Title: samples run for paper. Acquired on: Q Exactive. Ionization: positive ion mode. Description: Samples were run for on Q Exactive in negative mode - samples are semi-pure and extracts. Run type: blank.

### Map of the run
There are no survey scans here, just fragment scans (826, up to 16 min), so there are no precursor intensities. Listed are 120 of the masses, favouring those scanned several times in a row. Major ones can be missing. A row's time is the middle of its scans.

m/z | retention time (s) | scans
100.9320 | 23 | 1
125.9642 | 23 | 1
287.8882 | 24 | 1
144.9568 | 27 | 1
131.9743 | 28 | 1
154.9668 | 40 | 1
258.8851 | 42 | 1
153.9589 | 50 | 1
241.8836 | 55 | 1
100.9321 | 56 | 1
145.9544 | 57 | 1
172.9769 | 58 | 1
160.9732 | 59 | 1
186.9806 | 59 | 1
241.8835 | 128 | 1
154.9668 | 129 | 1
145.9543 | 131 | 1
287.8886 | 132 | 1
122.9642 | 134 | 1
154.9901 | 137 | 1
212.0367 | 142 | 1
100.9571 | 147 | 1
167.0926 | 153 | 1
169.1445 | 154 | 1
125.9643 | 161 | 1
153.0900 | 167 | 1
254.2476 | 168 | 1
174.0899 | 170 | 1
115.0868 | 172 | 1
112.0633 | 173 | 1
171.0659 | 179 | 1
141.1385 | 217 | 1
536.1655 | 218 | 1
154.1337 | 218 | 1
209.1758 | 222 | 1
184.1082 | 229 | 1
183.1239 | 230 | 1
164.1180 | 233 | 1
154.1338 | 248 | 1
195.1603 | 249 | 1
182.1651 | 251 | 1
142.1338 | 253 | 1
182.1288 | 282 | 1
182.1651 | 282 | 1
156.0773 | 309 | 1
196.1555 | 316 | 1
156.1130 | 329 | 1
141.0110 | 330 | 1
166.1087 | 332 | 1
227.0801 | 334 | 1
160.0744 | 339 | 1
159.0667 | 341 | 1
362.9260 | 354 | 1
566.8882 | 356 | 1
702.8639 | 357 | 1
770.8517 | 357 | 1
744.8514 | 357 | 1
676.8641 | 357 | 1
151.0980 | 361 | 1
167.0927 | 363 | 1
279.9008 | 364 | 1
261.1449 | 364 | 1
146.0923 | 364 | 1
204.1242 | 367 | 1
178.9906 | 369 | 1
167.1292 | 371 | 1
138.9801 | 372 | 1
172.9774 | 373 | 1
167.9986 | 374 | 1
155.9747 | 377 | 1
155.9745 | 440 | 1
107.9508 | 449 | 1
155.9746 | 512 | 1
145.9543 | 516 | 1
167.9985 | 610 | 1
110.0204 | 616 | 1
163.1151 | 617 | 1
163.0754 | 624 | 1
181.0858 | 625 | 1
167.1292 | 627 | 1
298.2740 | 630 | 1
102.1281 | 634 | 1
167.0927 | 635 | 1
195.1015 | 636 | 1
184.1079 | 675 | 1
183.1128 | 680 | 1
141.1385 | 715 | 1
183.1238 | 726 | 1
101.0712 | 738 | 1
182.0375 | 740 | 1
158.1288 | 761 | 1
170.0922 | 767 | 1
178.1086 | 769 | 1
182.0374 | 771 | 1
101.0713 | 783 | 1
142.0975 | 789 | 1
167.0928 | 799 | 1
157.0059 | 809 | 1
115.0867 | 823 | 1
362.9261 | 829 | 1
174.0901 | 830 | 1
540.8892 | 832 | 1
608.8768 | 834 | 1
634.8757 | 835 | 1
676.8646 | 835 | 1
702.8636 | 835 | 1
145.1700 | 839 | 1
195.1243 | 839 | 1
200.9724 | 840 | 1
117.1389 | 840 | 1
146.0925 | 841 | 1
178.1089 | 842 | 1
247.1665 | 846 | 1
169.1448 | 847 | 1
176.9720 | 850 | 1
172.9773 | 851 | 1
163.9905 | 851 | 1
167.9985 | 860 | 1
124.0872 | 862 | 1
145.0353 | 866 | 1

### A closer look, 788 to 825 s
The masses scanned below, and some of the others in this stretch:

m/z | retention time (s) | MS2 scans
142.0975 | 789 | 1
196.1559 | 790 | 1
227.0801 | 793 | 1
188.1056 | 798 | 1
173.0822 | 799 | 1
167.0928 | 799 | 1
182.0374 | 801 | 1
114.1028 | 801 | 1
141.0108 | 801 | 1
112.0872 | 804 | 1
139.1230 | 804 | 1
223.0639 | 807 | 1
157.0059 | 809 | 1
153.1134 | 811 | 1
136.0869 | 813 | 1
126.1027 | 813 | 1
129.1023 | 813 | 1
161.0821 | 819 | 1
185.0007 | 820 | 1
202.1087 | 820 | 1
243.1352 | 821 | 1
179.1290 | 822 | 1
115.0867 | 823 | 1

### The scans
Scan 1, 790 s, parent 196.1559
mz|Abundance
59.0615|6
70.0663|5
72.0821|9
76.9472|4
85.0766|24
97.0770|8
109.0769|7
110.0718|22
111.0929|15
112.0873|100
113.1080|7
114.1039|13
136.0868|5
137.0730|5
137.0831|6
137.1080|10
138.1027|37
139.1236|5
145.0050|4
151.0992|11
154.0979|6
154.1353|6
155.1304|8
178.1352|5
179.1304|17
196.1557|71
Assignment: Tentative composition C9H18N5+.
Fragment ions: 59.0615 C2H7N2+ | 70.0663 C4H8N+ | 72.0821 C4H10N+ | 85.0766 C4H9N2+ | 97.0770 C5H9N2+ (C4H9N3 lost) | 109.0769 C6H9N2+ (C3H9N3 lost) | 110.0718 C5H8N3+ (C4H10N2 lost) | 111.0929 C6H11N2+ (C3H7N3 lost) | 112.0873 C5H10N3+ (C4H8N2 lost) | 113.1080 C6H13N2+ (C3H5N3 lost) | 114.1039 C5H12N3+ (C4H6N2 lost) | 136.0868 C7H10N3+ (C2H8N2 lost) | 137.0831 C6H9N4+ (C3H9N lost) | 137.1080 C8H13N2+ (CH5N3 lost) | 138.1027 C7H12N3+ (C2H6N2 lost) | 139.1236 C8H15N2+ (CH3N3 lost) | 151.0992 C7H11N4+ (C2H7N lost) | 154.1353 C8H16N3+ (CH2N2 lost) | 155.1304 C7H15N4+ (C2H3N lost) | 179.1304 C9H15N4+ (NH3 lost) | 196.1557 precursor

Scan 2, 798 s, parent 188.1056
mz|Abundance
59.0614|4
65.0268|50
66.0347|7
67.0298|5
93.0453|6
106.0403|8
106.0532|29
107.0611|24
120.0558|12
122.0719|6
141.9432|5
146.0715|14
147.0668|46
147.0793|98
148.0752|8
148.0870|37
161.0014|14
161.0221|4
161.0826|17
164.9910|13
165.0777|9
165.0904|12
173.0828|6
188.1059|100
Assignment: Fragments with one fitting formula: 66.0347 C4H4N+. Candidate ion formulas, none certain: C12H14NO+, score 0.48. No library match.

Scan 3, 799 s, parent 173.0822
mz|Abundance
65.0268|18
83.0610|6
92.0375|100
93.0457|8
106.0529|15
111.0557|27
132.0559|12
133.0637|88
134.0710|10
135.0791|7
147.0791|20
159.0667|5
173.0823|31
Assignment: Candidate ion formulas, none certain: C9H9N4+, score 0.76. Top candidate: [M+H]+ of C9H8N4. Assuming C9H9N4+: assigned ions: 159.0667 C8H7N4+, 134.0710 C7H8N3+, 132.0559 C7H6N3+, 93.0457 C5H5N2+. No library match.

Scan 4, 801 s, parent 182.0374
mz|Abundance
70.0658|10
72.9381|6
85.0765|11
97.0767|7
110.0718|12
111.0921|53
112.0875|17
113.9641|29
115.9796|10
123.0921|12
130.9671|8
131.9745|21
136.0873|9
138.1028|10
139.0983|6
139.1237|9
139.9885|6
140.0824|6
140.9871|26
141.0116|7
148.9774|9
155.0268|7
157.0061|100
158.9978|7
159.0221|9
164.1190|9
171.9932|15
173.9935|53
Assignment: Fragments with one fitting formula: 70.0658 C4H8N+. No confident formula. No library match.

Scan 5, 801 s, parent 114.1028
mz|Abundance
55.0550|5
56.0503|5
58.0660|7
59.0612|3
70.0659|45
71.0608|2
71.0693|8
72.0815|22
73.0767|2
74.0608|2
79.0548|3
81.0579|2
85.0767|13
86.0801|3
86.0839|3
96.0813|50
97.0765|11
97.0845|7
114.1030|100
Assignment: Ion formula C5H12N3+; adduct and structure open.
Fragment ions: 55.0550 C4H7+ (CH5N3 lost) | 56.0503 C3H6N+ (C2H6N2 lost) | 58.0660 C3H8N+ (C2H4N2 lost) | 59.0612 C2H7N2+ (C3H5N lost) | 70.0659 C4H8N+ (CH4N2 lost) | 71.0608 C3H7N2+ (C2H5N lost) | 72.0815 C4H10N+ (CH2N2 lost) | 73.0767 C3H9N2+ (C2H3N lost) | 85.0767 C4H9N2+ (CH3N lost) | 97.0765 C5H9N2+ (NH3 lost) | 114.1030 precursor

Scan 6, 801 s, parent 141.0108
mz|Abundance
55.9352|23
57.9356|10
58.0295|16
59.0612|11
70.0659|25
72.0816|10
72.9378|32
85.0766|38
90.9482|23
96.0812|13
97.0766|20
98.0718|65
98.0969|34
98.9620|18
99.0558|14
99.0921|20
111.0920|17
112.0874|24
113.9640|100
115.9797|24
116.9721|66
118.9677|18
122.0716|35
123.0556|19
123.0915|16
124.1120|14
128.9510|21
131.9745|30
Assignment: No confident formula. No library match.

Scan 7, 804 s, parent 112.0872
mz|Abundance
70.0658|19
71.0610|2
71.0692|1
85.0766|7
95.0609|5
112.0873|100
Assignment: Ion formula C5H10N3+; adduct and structure open.
Fragment ions: 70.0658 C4H8N+ (CH2N2 lost) | 71.0610 C3H7N2+ (C2H3N lost) | 85.0766 C4H9N2+ (HCN lost) | 95.0609 C5H7N2+ (NH3 lost) | 112.0873 precursor

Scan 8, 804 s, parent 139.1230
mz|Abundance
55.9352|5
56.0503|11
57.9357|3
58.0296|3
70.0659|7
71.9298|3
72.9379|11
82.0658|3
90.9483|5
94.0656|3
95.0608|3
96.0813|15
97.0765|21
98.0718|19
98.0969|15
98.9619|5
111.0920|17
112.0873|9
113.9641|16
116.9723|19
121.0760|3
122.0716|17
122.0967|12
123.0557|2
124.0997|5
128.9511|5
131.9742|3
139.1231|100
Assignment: Tentative composition C8H15N2+. This spectrum alone may not be enough to confirm it.

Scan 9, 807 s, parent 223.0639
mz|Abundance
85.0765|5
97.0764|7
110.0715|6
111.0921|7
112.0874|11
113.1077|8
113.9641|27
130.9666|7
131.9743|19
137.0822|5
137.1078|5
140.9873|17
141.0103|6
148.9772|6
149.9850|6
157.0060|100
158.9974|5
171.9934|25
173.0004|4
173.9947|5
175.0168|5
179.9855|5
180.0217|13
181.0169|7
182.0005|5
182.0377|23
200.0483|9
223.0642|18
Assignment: Likely iron adduct ion: FeC8H18NONa+.

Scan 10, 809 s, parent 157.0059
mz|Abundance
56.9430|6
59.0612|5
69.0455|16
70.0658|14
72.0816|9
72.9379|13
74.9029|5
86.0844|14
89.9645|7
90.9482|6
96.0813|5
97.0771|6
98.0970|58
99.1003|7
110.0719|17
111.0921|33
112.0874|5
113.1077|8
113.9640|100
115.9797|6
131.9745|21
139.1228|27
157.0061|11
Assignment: Fragments with one fitting formula: 69.0455 C3H5N2+. No confident formula. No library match.

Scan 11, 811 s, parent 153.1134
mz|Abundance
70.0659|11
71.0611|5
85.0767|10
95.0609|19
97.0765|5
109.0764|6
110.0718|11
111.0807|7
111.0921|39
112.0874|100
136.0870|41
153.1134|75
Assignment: Ion formula C7H13N4+; adduct and structure open.
Fragment ions: 70.0659 C4H8N+ (C3H5N3 lost) | 71.0611 C3H7N2+ (C4H6N2 lost) | 85.0767 C4H9N2+ (C3H4N2 lost) | 95.0609 C5H7N2+ (C2H6N2 lost) | 97.0765 C5H9N2+ (C2H4N2 lost) | 109.0764 C6H9N2+ (CH4N2 lost) | 110.0718 C5H8N3+ (C2H5N lost) | 111.0921 C6H11N2+ (CH2N2 lost) | 112.0874 C5H10N3+ (C2H3N lost) | 136.0870 C7H10N3+ (NH3 lost) | 153.1134 precursor

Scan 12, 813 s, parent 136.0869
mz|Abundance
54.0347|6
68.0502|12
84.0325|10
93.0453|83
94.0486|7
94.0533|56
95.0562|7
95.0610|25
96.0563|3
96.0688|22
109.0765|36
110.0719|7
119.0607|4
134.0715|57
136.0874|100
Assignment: Ion formula C7H10N3+; adduct and structure open.
Fragment ions: 54.0347 C3H4N+ (C4H6N2 lost) | 68.0502 C4H6N+ (C3H4N2 lost) | 93.0453 C5H5N2+ (C2H5N lost) | 95.0610 C5H7N2+ (C2H3N lost) | 96.0563 C4H6N3+ (C3H4 lost) | 109.0765 C6H9N2+ (HCN lost) | 110.0719 C5H8N3+ (C2H2 lost) | 119.0607 C7H7N2+ (NH3 lost) | 136.0874 precursor

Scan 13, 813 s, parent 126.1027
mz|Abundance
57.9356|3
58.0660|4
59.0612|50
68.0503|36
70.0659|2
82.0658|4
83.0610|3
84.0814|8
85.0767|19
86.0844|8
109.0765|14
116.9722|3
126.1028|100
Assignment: Ion formula C6H12N3+; adduct and structure open.
Fragment ions: 58.0660 C3H8N+ (C3H4N2 lost) | 59.0612 C2H7N2+ (C4H5N lost) | 68.0503 C4H6N+ (C2H6N2 lost) | 70.0659 C4H8N+ (C2H4N2 lost) | 82.0658 C5H8N+ (CH4N2 lost) | 83.0610 C4H7N2+ (C2H5N lost) | 84.0814 C5H10N+ (CH2N2 lost) | 85.0767 C4H9N2+ (C2H3N lost) | 109.0765 C6H9N2+ (NH3 lost) | 126.1028 precursor

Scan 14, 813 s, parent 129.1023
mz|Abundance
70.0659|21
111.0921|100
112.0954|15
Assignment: C6H13N2O+; most likely C6H12N2O as [M+H]+. No structure assigned.
Fragment ions: 70.0659 C4H8N+ (C2H5NO lost) | 111.0921 C6H11N2+ (H2O lost)

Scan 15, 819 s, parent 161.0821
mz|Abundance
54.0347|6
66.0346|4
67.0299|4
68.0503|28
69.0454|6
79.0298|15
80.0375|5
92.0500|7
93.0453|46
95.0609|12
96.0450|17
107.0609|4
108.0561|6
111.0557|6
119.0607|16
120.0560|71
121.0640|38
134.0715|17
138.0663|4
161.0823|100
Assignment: Ion formula C8H9N4+; adduct and structure open.
Fragment ions: 54.0347 C3H4N+ | 66.0346 C4H4N+ (C4H5N3 lost) | 67.0299 C3H3N2+ (C5H6N2 lost) | 68.0503 C4H6N+ (C4H3N3 lost) | 69.0454 C3H5N2+ (C5H4N2 lost) | 79.0298 C4H3N2+ (C4H6N2 lost) | 92.0500 C6H6N+ (C2H3N3 lost) | 93.0453 C5H5N2+ (C3H4N2 lost) | 95.0609 C5H7N2+ (C3H2N2 lost) | 107.0609 C6H7N2+ (C2H2N2 lost) | 108.0561 C5H6N3+ (C3H3N lost) | 119.0607 C7H7N2+ (CH2N2 lost) | 120.0560 C6H6N3+ (C2H3N lost) | 134.0715 C7H8N3+ (HCN lost) | 161.0823 precursor

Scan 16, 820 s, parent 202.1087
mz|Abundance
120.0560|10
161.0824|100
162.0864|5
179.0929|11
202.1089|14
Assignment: Ion formula C10H12N5+; adduct and structure open.
Fragment ions: 120.0560 C6H6N3+ (C4H6N2 lost) | 161.0824 C8H9N4+ (C2H3N lost) | 202.1089 precursor

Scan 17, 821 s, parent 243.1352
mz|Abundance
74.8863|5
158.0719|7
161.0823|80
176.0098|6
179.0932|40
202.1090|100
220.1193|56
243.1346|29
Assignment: Ion formula C12H15N6+; adduct and structure open. Another ion of the same compound would help confirm this.
Fragment ions: 158.0719 C9H8N3+ (C3H7N3 lost) | 161.0823 C8H9N4+ (C4H6N2 lost) | 202.1090 C10H12N5+ (C2H3N lost) | 243.1346 precursor

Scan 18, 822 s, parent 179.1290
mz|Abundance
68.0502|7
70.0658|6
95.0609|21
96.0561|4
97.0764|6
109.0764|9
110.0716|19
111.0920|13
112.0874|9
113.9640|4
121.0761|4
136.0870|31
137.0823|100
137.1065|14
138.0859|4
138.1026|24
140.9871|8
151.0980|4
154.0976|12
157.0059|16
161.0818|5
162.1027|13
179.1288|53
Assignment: Ion formula C9H15N4+; adduct and structure open. Another ion of the same compound would help confirm this.
Fragment ions: 68.0502 C4H6N+ | 70.0658 C4H8N+ | 95.0609 C5H7N2+ (C4H8N2 lost) | 96.0561 C4H6N3+ (C5H9N lost) | 97.0764 C5H9N2+ (C4H6N2 lost) | 109.0764 C6H9N2+ (C3H6N2 lost) | 110.0716 C5H8N3+ (C4H7N lost) | 111.0920 C6H11N2+ (C3H4N2 lost) | 112.0874 C5H10N3+ (C4H5N lost) | 121.0761 C7H9N2+ (C2H6N2 lost) | 136.0870 C7H10N3+ (C2H5N lost) | 137.0823 C6H9N4+ (C3H6 lost) | 137.1065 C8H13N2+ (CH2N2 lost) | 138.1026 C7H12N3+ (C2H3N lost) | 151.0980 C7H11N4+ (C2H4 lost) | 162.1027 C9H12N3+ (NH3 lost) | 179.1288 precursor

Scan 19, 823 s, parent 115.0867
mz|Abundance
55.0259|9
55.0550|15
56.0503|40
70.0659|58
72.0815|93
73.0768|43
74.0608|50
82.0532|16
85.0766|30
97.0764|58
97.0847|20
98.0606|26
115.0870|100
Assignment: Ion formula C5H11N2O+; adduct and structure open.
Fragment ions: 55.0550 C4H7+ (CH4N2O lost) | 56.0503 C3H6N+ (C2H5NO lost) | 70.0659 C4H8N+ (CH3NO lost) | 72.0815 C4H10N+ (HNCO lost) | 73.0768 C3H9N2+ (C2H2O lost) | 74.0608 C3H8NO+ (C2H3N lost) | 85.0766 C4H9N2+ (CH2O lost) | 97.0764 C5H9N2+ (H2O lost) | 98.0606 C5H8NO+ (NH3 lost) | 115.0870 precursor

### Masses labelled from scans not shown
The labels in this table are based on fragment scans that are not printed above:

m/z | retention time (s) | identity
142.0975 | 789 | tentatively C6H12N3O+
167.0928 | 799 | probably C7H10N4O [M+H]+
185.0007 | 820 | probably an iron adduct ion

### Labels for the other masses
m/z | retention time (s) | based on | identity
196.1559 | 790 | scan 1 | tentatively C9H18N5+
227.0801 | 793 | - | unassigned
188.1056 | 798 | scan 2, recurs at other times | unassigned (perhaps background, or a peak's tail)
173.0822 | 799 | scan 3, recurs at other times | unassigned (perhaps background, or a peak's tail)
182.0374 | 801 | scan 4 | unassigned
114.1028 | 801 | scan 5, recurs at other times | C5H12N3+ (perhaps background, or a peak's tail)
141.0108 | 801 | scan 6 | unassigned
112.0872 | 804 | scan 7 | C5H10N3+
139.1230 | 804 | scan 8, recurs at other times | tentatively C8H15N2+ (perhaps background, or a peak's tail)
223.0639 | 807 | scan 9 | probably an iron adduct ion
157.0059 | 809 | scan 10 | unassigned
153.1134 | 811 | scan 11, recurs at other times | C7H13N4+ (perhaps background, or a peak's tail)
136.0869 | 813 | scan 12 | C7H10N3+
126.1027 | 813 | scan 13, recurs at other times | C6H12N3+ (perhaps background, or a peak's tail)
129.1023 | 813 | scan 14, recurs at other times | probably C6H12N2O [M+H]+ (perhaps background, or a peak's tail)
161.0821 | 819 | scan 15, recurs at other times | C8H9N4+ (perhaps background, or a peak's tail)
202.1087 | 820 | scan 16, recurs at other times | C10H12N5+ (perhaps background, or a peak's tail)
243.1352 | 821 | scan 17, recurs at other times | probably C12H15N6+ (perhaps background, or a peak's tail)
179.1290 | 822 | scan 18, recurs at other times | probably C9H15N4+ (perhaps background, or a peak's tail)
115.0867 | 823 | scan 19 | C5H11N2O+